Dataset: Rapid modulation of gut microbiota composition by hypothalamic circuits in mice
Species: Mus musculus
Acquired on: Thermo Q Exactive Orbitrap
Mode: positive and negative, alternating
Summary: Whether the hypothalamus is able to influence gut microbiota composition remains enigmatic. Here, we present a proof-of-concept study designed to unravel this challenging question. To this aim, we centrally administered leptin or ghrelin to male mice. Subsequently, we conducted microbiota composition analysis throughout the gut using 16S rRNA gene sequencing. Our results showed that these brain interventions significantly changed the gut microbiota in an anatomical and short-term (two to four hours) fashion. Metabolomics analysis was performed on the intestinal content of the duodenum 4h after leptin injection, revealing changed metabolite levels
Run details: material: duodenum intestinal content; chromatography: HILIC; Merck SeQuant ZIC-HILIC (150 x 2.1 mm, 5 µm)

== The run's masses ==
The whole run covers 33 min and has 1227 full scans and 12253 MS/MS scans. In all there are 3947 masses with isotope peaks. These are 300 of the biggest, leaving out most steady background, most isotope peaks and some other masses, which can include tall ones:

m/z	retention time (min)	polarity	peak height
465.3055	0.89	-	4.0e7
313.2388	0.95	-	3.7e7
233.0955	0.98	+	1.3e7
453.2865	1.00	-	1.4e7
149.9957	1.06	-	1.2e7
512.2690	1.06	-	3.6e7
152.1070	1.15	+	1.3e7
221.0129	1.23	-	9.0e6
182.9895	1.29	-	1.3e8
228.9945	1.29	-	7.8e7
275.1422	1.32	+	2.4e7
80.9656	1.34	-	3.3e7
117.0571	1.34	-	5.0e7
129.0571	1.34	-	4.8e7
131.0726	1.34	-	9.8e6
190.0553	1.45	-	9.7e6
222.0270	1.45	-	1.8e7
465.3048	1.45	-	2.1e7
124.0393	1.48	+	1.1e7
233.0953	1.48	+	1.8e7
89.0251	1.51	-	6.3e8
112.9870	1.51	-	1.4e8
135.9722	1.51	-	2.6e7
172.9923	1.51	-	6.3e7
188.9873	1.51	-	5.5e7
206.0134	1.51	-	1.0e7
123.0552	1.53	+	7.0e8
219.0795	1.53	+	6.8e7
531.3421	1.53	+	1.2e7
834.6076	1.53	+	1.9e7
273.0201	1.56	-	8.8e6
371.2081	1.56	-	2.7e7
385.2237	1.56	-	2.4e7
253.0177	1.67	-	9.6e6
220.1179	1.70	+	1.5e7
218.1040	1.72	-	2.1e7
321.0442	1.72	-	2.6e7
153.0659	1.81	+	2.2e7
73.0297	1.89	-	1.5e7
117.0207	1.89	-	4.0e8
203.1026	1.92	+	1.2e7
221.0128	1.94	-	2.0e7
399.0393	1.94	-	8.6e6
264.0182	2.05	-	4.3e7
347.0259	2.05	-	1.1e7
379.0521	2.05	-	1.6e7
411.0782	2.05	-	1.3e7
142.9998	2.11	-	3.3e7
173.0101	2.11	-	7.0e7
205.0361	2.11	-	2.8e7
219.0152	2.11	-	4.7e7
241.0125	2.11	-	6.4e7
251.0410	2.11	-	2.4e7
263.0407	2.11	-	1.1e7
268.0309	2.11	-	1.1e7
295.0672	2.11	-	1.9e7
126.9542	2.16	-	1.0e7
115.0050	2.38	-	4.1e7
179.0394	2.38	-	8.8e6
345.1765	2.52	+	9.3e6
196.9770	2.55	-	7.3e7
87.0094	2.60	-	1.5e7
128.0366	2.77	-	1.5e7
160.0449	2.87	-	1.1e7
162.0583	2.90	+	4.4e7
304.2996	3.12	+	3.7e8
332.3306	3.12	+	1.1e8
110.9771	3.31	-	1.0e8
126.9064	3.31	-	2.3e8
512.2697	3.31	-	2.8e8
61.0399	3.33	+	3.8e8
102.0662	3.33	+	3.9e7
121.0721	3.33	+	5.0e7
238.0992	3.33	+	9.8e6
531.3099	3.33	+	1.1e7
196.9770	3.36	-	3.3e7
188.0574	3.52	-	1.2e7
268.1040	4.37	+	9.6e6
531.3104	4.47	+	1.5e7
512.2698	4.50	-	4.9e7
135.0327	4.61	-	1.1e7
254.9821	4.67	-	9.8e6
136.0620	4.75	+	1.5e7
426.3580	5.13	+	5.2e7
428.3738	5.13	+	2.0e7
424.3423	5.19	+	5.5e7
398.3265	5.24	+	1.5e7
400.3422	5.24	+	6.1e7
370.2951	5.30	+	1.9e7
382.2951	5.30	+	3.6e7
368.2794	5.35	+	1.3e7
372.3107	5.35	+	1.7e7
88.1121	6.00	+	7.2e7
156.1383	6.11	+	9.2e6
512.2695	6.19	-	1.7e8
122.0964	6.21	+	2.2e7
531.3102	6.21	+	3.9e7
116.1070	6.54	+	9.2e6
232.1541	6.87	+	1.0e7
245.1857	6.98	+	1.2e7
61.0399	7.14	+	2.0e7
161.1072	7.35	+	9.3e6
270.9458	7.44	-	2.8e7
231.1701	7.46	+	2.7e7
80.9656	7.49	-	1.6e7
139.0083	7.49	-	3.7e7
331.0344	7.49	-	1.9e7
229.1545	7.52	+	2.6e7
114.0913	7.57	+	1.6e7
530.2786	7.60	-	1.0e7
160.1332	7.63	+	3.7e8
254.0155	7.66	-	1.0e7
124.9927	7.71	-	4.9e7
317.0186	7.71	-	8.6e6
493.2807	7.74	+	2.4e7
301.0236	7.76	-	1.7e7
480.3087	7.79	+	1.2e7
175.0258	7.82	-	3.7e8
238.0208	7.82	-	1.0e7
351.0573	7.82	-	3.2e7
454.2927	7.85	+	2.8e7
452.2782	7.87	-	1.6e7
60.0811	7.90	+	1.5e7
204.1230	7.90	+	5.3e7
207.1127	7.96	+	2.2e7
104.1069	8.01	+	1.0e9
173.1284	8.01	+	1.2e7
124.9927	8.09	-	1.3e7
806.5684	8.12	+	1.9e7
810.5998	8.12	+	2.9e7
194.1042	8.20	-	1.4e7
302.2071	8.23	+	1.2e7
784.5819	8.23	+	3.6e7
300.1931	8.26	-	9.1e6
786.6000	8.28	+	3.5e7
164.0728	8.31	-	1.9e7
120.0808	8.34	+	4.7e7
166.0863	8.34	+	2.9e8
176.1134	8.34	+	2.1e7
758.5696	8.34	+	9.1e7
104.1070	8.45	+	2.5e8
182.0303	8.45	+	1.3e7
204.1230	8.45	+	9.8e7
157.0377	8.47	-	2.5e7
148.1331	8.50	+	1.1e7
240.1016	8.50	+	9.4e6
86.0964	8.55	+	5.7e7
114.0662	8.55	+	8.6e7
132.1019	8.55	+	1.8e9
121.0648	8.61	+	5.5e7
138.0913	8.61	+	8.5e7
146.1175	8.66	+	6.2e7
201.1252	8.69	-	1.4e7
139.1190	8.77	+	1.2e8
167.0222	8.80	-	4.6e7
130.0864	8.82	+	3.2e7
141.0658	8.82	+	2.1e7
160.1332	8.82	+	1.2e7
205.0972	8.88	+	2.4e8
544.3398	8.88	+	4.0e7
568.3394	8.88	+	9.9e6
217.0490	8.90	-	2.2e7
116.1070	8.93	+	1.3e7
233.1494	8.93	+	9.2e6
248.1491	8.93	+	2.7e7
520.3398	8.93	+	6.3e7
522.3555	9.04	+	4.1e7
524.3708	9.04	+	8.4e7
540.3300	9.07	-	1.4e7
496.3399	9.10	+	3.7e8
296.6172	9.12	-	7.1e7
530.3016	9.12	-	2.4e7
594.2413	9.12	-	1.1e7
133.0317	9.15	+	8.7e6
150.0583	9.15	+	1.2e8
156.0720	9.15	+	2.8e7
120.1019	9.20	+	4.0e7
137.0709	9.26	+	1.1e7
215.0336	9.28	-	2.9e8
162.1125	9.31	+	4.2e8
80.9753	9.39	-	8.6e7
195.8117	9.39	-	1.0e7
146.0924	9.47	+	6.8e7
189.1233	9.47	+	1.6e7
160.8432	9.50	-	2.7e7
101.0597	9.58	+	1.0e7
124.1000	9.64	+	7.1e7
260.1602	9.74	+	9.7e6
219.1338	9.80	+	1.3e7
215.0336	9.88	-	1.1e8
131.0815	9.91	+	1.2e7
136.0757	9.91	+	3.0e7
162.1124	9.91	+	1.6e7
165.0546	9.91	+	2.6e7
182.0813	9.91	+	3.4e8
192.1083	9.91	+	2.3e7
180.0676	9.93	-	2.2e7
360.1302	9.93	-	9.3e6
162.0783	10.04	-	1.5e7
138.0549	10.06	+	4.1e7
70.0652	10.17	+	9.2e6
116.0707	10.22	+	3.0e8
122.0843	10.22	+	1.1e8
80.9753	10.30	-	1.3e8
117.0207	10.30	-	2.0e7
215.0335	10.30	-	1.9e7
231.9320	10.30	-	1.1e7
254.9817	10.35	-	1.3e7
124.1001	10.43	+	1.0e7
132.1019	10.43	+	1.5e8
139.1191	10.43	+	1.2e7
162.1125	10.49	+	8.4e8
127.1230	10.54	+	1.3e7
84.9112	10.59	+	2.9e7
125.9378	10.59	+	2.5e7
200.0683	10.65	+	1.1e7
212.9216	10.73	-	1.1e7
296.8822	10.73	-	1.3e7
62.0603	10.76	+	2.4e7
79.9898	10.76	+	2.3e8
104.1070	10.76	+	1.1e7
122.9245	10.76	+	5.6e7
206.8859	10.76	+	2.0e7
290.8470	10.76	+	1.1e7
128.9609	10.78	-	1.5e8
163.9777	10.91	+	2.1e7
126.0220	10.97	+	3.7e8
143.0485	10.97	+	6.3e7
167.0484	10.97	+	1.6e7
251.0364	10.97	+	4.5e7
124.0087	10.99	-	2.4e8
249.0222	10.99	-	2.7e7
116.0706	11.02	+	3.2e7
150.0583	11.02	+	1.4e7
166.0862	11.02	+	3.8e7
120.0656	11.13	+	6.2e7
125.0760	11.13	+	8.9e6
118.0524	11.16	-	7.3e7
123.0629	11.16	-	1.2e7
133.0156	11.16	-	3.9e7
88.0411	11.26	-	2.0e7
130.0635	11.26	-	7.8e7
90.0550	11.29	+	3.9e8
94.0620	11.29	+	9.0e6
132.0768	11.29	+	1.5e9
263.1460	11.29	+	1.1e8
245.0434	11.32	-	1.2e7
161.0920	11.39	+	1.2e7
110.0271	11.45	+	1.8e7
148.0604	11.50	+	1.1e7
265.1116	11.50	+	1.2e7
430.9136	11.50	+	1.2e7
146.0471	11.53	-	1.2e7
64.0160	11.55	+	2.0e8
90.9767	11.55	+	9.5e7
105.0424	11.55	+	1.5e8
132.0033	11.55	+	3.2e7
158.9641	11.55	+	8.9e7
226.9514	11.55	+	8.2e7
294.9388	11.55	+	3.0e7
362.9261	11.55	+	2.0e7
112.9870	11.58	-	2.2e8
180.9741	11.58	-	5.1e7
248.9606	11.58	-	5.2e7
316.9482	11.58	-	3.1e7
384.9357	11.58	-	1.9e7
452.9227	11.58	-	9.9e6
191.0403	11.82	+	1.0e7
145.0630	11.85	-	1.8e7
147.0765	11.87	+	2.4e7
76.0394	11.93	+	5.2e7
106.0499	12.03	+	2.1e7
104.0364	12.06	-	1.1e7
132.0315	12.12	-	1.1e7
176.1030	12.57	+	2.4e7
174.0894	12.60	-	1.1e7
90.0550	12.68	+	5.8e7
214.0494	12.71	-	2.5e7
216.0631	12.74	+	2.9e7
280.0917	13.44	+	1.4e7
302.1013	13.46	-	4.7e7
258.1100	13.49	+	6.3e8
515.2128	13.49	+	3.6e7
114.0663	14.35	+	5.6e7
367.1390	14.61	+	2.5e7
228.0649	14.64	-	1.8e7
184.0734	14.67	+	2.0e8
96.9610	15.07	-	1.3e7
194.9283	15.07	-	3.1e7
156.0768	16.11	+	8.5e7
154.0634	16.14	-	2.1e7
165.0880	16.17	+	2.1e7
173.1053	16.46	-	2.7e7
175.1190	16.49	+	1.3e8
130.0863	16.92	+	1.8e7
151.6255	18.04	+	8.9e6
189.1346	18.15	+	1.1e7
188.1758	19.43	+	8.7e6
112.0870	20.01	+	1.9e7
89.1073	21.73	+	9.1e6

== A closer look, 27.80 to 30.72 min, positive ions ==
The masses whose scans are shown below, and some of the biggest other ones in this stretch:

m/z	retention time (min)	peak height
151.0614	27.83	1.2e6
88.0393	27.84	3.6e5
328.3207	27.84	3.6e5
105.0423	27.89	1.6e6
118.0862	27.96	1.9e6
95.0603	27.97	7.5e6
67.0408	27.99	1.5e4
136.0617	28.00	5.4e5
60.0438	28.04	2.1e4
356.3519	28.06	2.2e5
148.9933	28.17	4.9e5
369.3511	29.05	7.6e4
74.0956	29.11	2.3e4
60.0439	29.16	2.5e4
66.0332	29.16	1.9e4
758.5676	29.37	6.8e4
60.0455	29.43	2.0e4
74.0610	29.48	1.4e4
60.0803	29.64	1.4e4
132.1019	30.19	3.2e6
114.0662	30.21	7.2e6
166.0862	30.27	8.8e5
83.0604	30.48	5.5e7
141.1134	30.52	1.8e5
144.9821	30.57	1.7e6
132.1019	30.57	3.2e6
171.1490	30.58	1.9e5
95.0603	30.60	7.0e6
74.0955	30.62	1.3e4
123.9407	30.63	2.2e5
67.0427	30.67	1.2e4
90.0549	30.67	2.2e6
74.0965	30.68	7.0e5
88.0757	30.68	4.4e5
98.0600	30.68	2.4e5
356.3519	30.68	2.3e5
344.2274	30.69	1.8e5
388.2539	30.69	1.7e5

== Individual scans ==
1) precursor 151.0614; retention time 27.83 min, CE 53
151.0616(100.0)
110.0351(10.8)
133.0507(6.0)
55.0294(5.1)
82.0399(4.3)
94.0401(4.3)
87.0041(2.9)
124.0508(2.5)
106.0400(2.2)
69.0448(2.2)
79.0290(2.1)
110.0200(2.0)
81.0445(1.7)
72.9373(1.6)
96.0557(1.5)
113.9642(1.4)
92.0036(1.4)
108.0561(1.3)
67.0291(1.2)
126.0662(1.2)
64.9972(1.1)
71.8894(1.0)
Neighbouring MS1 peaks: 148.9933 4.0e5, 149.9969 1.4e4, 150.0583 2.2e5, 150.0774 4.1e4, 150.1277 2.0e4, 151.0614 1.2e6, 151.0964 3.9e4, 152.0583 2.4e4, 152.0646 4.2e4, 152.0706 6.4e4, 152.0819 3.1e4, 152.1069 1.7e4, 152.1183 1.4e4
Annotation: Composition C6H7N4O+; not identified further. Likely class: Imidazopyrimidines.
Peak formulas, by exact mass:
- 55.0294 = C2H3N2+ loss of C4H4N2O
- 67.0291 = C3H3N2+ loss of C3H4N2O
- 69.0448 = C3H5N2+ loss of C3H2N2O
- 79.0290 = C4H3N2+ loss of C2H4N2O
- 81.0445 = C4H5N2+ loss of C2H2N2O
- 82.0399 = C3H4N3+ loss of C3H3NO
- 94.0401 = C4H4N3+ loss of C2H3NO
- 96.0557 = C4H6N3+ loss of C2HNO
- 106.0400 = C5H4N3+ loss of CH3NO
- 108.0561 = C5H6N3+ loss of HNCO
- 110.0351 = C4H4N3O+ loss of C2H3N
- 124.0508 = C5H6N3O+ loss of HCN
- 133.0507 = C6H5N4+ loss of H2O
- 151.0616 = precursor

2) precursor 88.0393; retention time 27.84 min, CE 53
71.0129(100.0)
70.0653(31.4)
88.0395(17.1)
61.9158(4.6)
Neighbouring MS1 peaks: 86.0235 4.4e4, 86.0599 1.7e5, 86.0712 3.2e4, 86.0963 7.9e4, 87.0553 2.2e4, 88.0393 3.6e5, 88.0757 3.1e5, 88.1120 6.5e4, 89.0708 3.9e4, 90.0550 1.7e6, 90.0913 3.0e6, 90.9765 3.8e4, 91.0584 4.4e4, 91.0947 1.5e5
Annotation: Composition C3H6NO2+; not identified further.
Peak formulas, by exact mass:
- 71.0129 = C3H3O2+ loss of NH3
- 88.0395 = precursor

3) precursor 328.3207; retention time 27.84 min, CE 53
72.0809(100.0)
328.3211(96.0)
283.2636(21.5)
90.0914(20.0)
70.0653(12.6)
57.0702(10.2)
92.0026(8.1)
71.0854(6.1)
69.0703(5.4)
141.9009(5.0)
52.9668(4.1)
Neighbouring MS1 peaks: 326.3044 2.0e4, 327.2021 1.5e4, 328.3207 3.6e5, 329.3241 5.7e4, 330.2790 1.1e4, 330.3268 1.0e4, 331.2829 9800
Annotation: Ion C20H42NO2+, likely [M+H]+ of C20H41NO2; structure open. Likely class: Fatty Acyls.
Structure candidates for C20H41NO2 [M+H]+, most likely first:
- 2-(dimethylamino)ethyl hexadecanoate, CCCCCCCCCCCCCCCC(=O)OCCN(C)C: 16%
- 1-(dimethylamino)ethyl hexadecanoate, CCCCCCCCCCCCCCCC(=O)OC(C)N(C)C: 9%
- other: 75%
Peak formulas, by exact mass:
- 57.0702 = C4H9+
- 69.0703 = C5H9+
- 70.0653 = C4H8N+
- 71.0854 = C5H11+
- 72.0809 = C4H10N+
- 90.0914 = C4H12NO+
- 283.2636 = C18H35O2+ loss of C2H7N
- 328.3211 = precursor

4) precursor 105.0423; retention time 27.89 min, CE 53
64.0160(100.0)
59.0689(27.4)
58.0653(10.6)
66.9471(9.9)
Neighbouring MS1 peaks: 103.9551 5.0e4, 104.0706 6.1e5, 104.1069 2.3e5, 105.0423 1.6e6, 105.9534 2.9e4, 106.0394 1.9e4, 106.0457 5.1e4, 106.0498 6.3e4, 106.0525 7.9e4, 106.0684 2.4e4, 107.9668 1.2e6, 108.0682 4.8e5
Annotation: Composition C4H6N2Na+; not identified further. This ion alone may not settle the call.
Peak formulas, by exact mass:
- 64.0160 = C2H3NNa+ loss of C2H3N

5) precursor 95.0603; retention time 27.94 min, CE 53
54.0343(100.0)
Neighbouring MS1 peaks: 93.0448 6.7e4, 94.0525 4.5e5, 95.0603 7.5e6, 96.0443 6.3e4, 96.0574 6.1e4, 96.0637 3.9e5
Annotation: Composition C5H7N2+; not identified further.
Peak formulas, by exact mass:
- 54.0343 = C3H4N+ loss of C2H3N

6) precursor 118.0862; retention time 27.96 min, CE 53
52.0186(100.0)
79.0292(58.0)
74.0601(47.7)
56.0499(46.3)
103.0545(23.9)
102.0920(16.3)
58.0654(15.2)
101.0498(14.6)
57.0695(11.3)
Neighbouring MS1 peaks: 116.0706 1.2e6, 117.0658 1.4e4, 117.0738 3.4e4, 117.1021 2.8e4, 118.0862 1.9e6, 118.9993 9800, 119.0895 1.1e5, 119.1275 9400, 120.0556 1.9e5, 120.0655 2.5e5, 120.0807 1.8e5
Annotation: Composition C5H12NO2+; not identified further.
Peak formulas, by exact mass:
- 52.0186 = C3H2N+
- 56.0499 = C3H6N+ loss of C2H6O2
- 57.0695 = C4H9+ loss of CH3NO2
- 58.0654 = C3H8N+ loss of C2H4O2
- 74.0601 = C3H8NO+ loss of C2H4O

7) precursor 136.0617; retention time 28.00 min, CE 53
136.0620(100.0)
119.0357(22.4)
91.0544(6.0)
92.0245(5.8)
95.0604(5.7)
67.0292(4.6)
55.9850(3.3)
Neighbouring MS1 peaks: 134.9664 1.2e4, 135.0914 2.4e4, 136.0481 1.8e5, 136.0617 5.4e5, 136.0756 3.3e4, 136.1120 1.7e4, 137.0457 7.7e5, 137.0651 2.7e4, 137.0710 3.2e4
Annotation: Composition C5H6N5+; not identified further.
Peak formulas, by exact mass:
- 67.0292 = C3H3N2+ loss of C2H3N3
- 92.0245 = C4H2N3+ loss of CH4N2
- 119.0357 = C5H3N4+ loss of NH3
- 136.0620 = precursor

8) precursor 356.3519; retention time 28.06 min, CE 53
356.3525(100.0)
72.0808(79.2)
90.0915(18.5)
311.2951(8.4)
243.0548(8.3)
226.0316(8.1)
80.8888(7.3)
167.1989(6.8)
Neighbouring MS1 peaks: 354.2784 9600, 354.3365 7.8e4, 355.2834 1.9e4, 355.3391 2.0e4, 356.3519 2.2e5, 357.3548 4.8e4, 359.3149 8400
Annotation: Ion C22H46NO2+, likely [M+H]+ of C22H45NO2; structure open. Likely class: Fatty Acyls.
Structure candidates for C22H45NO2 [M+H]+, most likely first:
- 2-(dimethylamino)ethyl octadecanoate, CCCCCCCCCCCCCCCCCC(=O)OCCN(C)C: 18%
- 1-(dimethylamino)ethyl octadecanoate, CCCCCCCCCCCCCCCCCC(=O)OC(C)N(C)C: 8%
- other: 74%
Peak formulas, by exact mass:
- 72.0808 = C4H10N+
- 90.0915 = C4H12NO+
- 311.2951 = C20H39O2+ loss of C2H7N
- 356.3525 = precursor

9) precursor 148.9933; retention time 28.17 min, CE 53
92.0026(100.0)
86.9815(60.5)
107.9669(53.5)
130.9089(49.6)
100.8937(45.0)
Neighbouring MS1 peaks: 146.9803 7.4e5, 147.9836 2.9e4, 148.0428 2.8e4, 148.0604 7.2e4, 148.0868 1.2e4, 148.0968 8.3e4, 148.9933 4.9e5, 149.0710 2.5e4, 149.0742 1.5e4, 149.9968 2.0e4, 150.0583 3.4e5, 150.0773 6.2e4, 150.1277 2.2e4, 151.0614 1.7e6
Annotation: Reads as inorganic or metal-containing ion.

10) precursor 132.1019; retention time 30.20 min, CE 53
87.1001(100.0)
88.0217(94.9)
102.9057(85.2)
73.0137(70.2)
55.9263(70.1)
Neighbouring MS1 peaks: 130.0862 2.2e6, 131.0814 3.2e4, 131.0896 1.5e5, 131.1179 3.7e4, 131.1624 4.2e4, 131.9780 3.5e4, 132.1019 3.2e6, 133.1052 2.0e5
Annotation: Composition C6H14NO2+; not identified further. Much of the strong signal is not assigned to this ion.

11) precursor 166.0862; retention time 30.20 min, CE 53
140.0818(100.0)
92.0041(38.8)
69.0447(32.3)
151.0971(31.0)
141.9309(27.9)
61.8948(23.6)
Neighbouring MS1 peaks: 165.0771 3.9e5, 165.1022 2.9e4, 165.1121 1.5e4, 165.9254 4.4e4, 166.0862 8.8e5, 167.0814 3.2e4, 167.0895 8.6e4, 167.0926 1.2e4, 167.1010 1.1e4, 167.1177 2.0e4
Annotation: Composition C9H12NO2+; not identified further. This scan alone may not settle the call. Much of the strong signal is not assigned to this ion.

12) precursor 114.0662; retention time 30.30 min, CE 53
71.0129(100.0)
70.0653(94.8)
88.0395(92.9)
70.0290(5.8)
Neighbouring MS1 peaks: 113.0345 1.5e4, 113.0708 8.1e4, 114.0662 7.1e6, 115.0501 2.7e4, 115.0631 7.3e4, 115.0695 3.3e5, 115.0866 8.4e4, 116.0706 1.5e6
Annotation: Ion C4H8N3O+, likely [M+H]+ of C4H7N3O; structure open. Much of the strong signal is not assigned to this ion.

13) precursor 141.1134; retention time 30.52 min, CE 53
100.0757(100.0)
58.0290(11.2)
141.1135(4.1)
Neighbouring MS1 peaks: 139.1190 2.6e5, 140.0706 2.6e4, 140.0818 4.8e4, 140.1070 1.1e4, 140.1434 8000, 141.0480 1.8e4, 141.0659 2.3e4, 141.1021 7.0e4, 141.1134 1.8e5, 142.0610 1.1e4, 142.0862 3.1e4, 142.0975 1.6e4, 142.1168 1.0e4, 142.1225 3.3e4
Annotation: Ion formula probably C6H13N4+.

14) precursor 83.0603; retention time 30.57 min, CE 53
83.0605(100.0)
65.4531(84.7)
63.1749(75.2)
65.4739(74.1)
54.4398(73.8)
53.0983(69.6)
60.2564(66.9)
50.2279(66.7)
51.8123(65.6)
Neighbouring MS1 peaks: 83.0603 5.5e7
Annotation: Composition C4H7N2+; not identified further. This scan alone may not settle the call. Much of the strong signal is not assigned to this ion.

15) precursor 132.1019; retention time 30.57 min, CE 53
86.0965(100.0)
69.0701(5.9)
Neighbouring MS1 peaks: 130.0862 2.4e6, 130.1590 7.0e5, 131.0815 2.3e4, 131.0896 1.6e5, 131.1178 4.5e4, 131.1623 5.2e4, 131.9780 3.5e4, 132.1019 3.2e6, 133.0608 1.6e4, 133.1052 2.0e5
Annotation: Ion C6H14NO2+, likely [M+H]+ of C6H13NO2; structure open.
Peak formulas, by exact mass:
- 69.0701 = C5H9+ loss of CH5NO2
- 86.0965 = C5H12N+ loss of CH2O2

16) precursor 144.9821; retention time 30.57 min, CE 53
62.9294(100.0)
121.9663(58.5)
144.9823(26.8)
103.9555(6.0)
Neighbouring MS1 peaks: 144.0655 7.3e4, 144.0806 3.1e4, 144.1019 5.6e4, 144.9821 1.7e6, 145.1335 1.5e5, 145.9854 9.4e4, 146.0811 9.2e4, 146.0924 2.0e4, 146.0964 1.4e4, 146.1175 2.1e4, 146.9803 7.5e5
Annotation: Reads as inorganic or metal-containing ion.

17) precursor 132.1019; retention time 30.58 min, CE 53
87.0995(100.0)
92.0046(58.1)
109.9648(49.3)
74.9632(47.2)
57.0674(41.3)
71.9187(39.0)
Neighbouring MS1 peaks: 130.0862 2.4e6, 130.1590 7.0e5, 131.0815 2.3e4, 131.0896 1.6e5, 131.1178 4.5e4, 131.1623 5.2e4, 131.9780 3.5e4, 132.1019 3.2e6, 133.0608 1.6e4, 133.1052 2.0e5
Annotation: Ion formula probably C6H14NO2+. Much of the strong signal is not assigned to this ion.

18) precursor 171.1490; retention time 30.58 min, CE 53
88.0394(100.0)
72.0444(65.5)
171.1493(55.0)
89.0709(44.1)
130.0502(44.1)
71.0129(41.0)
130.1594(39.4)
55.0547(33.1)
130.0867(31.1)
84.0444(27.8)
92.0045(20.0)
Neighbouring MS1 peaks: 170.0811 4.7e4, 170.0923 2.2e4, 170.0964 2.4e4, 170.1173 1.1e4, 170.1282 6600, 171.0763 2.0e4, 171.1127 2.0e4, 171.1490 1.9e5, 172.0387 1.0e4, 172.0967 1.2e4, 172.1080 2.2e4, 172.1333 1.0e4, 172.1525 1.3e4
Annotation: Composition C9H19N2O+; not identified further. This scan alone may not settle the call. Much of the strong signal is not assigned to this ion.

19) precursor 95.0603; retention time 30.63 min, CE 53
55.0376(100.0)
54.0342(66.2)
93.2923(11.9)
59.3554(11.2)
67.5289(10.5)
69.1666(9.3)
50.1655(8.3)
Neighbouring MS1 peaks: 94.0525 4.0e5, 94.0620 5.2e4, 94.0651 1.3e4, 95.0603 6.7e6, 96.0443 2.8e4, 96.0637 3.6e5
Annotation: Composition C5H7N2+; not identified further. Much of the strong signal is not assigned to this ion.

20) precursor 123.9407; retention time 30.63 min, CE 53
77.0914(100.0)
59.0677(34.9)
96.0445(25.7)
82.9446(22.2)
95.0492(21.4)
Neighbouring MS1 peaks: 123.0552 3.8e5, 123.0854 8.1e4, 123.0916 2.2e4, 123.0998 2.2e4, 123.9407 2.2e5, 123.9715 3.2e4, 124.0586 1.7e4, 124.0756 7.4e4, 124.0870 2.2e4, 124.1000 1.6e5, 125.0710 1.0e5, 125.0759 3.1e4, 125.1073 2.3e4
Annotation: Unassigned. The spectrum may be mixed.

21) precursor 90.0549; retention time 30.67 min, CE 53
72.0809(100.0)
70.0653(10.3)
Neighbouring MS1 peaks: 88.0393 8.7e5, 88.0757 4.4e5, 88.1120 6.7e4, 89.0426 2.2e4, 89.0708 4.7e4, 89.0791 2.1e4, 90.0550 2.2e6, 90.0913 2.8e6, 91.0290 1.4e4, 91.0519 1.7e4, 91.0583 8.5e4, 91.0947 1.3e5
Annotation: Composition C3H8NO2+; not identified further. Much of the strong signal is not assigned to this ion. The spectrum may be mixed.

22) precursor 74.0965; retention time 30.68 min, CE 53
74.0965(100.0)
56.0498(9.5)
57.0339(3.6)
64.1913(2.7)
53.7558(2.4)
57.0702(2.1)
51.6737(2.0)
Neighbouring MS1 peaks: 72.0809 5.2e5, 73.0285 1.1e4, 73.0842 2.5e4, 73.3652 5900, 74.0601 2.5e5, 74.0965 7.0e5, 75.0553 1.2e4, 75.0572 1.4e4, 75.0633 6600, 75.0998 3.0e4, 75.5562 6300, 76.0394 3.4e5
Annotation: Ion formula probably C4H12N+.

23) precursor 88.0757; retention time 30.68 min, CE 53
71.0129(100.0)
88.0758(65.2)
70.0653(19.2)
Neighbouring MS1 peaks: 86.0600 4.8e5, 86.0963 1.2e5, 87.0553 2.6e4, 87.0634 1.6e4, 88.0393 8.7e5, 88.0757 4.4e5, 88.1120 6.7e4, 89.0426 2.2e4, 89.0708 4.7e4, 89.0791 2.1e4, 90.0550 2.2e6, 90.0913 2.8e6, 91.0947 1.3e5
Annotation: Composition C4H10NO+; not identified further. This scan alone may not settle the call. The spectrum may be mixed.

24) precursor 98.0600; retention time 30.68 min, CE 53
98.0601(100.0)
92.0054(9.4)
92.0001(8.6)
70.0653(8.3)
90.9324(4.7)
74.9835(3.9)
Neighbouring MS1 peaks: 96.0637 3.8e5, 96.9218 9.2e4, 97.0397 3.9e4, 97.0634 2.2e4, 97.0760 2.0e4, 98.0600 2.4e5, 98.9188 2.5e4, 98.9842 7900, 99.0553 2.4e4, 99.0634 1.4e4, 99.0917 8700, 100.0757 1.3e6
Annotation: Ion formula probably C5H8NO+.

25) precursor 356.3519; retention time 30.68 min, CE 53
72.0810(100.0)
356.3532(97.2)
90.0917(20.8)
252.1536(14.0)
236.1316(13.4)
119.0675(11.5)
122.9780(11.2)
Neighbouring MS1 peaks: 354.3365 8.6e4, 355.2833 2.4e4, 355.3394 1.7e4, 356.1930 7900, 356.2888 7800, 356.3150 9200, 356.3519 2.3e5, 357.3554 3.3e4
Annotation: Ion formula probably C22H46NO2+.
Structure candidates for C22H45NO2 [M+H]+, most likely first:
- 2-(dimethylamino)ethyl octadecanoate, CCCCCCCCCCCCCCCCCC(=O)OCCN(C)C: 17%
- other: 83%
Peak formulas, by exact mass:
- 72.0810 = C4H10N+
- 90.0917 = C4H12NO+
- 356.3532 = precursor

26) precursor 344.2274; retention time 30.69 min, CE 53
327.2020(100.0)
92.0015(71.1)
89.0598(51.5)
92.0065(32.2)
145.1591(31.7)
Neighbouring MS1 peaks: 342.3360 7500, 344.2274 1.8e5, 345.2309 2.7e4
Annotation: Tentatively heptaethylene glycol, OCCOCCOCCOCCOCCOCCOCCO (C14H30O8, [M+NH4]+).
Structure candidates for C14H30O8 [M+NH4]+, most likely first:
- heptaethylene glycol, OCCOCCOCCOCCOCCOCCOCCO: 59%
- other: 41%
Peak formulas, by exact mass:
- 89.0598 = C4H9O2+
- 145.1591 = C9H21O+ loss of C5H13NO7
- 327.2020 = C14H31O8+ loss of NH3

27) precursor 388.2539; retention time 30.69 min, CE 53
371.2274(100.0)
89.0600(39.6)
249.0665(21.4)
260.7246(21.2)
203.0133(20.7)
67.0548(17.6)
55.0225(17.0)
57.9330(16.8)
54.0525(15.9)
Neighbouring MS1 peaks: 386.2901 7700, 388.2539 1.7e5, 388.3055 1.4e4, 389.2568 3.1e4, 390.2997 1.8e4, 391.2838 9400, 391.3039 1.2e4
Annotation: [M+NH4]+ of C16H34O9, probably Octaethylene glycol, OCCOCCOCCOCCOCCOCCOCCOCCO. This scan alone may not settle the call.
Structure candidates for C16H34O9 [M+NH4]+, most likely first:
- Octaethylene glycol, OCCOCCOCCOCCOCCOCCOCCOCCO: 75%
- other: 25%
Peak formulas, by exact mass:
- 67.0548 = C5H7+
- 89.0600 = C4H9O2+ (*CCOCCO)
- 371.2274 = C16H35O9+ loss of NH3

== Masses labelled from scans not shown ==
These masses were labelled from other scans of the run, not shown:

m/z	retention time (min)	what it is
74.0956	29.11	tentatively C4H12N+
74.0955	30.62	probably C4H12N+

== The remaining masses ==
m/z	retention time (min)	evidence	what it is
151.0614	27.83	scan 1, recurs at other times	C6H7N4O+ (perhaps background, or a peak's tail)
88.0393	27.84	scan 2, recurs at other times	C3H6NO2+ (perhaps background, or a peak's tail)
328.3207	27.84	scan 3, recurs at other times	probably C20H41NO2 [M+H]+ (perhaps background, or a peak's tail)
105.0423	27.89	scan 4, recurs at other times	probably C4H6N2Na+ (perhaps background, or a peak's tail)
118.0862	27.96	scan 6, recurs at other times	C5H12NO2+ (perhaps background, or a peak's tail)
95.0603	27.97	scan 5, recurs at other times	C5H7N2+ (perhaps background, or a peak's tail)
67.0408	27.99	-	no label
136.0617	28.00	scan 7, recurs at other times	C5H6N5+ (perhaps background, or a peak's tail)
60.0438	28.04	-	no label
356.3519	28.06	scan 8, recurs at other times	probably C22H45NO2 [M+H]+ (perhaps background, or a peak's tail)
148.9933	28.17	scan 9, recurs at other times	probably an inorganic or metal-containing ion (perhaps background, or a peak's tail)
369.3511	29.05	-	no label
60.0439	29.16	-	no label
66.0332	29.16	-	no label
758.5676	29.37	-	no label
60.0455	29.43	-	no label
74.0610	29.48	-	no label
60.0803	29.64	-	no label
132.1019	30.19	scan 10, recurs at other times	probably C6H14NO2+ (the spectrum may be mixed) (perhaps background, or a peak's tail)
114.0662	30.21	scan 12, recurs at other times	probably C4H7N3O [M+H]+ (the spectrum may be mixed) (perhaps background, or a peak's tail)
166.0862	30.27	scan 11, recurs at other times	probably C9H12NO2+ (the spectrum may be mixed) (perhaps background, or a peak's tail)
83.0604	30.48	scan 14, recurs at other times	probably C4H7N2+ (the spectrum may be mixed) (perhaps background, or a peak's tail)
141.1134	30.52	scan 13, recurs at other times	tentatively C6H13N4+ (perhaps background, or a peak's tail)
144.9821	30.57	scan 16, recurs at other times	probably an inorganic or metal-containing ion (perhaps background, or a peak's tail)
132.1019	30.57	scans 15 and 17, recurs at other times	probably C6H13NO2 [M+H]+ (perhaps background, or a peak's tail)
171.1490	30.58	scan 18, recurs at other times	probably C9H19N2O+ (the spectrum may be mixed) (perhaps background, or a peak's tail)
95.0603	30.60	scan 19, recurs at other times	probably C5H7N2+ (the spectrum may be mixed) (perhaps background, or a peak's tail)
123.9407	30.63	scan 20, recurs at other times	no label (perhaps background, or a peak's tail)
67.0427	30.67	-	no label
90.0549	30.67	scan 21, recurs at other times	probably C3H8NO2+ (the spectrum may be mixed) (perhaps background, or a peak's tail)
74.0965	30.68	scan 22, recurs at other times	tentatively C4H12N+ (perhaps background, or a peak's tail)
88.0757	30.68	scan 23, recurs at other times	probably C4H10NO+ (the spectrum may be mixed) (perhaps background, or a peak's tail)
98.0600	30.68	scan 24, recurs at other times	tentatively C5H8NO+ (perhaps background, or a peak's tail)
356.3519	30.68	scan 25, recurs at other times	tentatively C22H46NO2+ (perhaps background, or a peak's tail)
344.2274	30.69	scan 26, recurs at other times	tentatively heptaethylene glycol, C14H30O8 [M+NH4]+, usually a lab contaminant (perhaps background, or a peak's tail)
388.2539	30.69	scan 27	likely Octaethylene glycol, C16H34O9 [M+NH4]+, usually a lab contaminant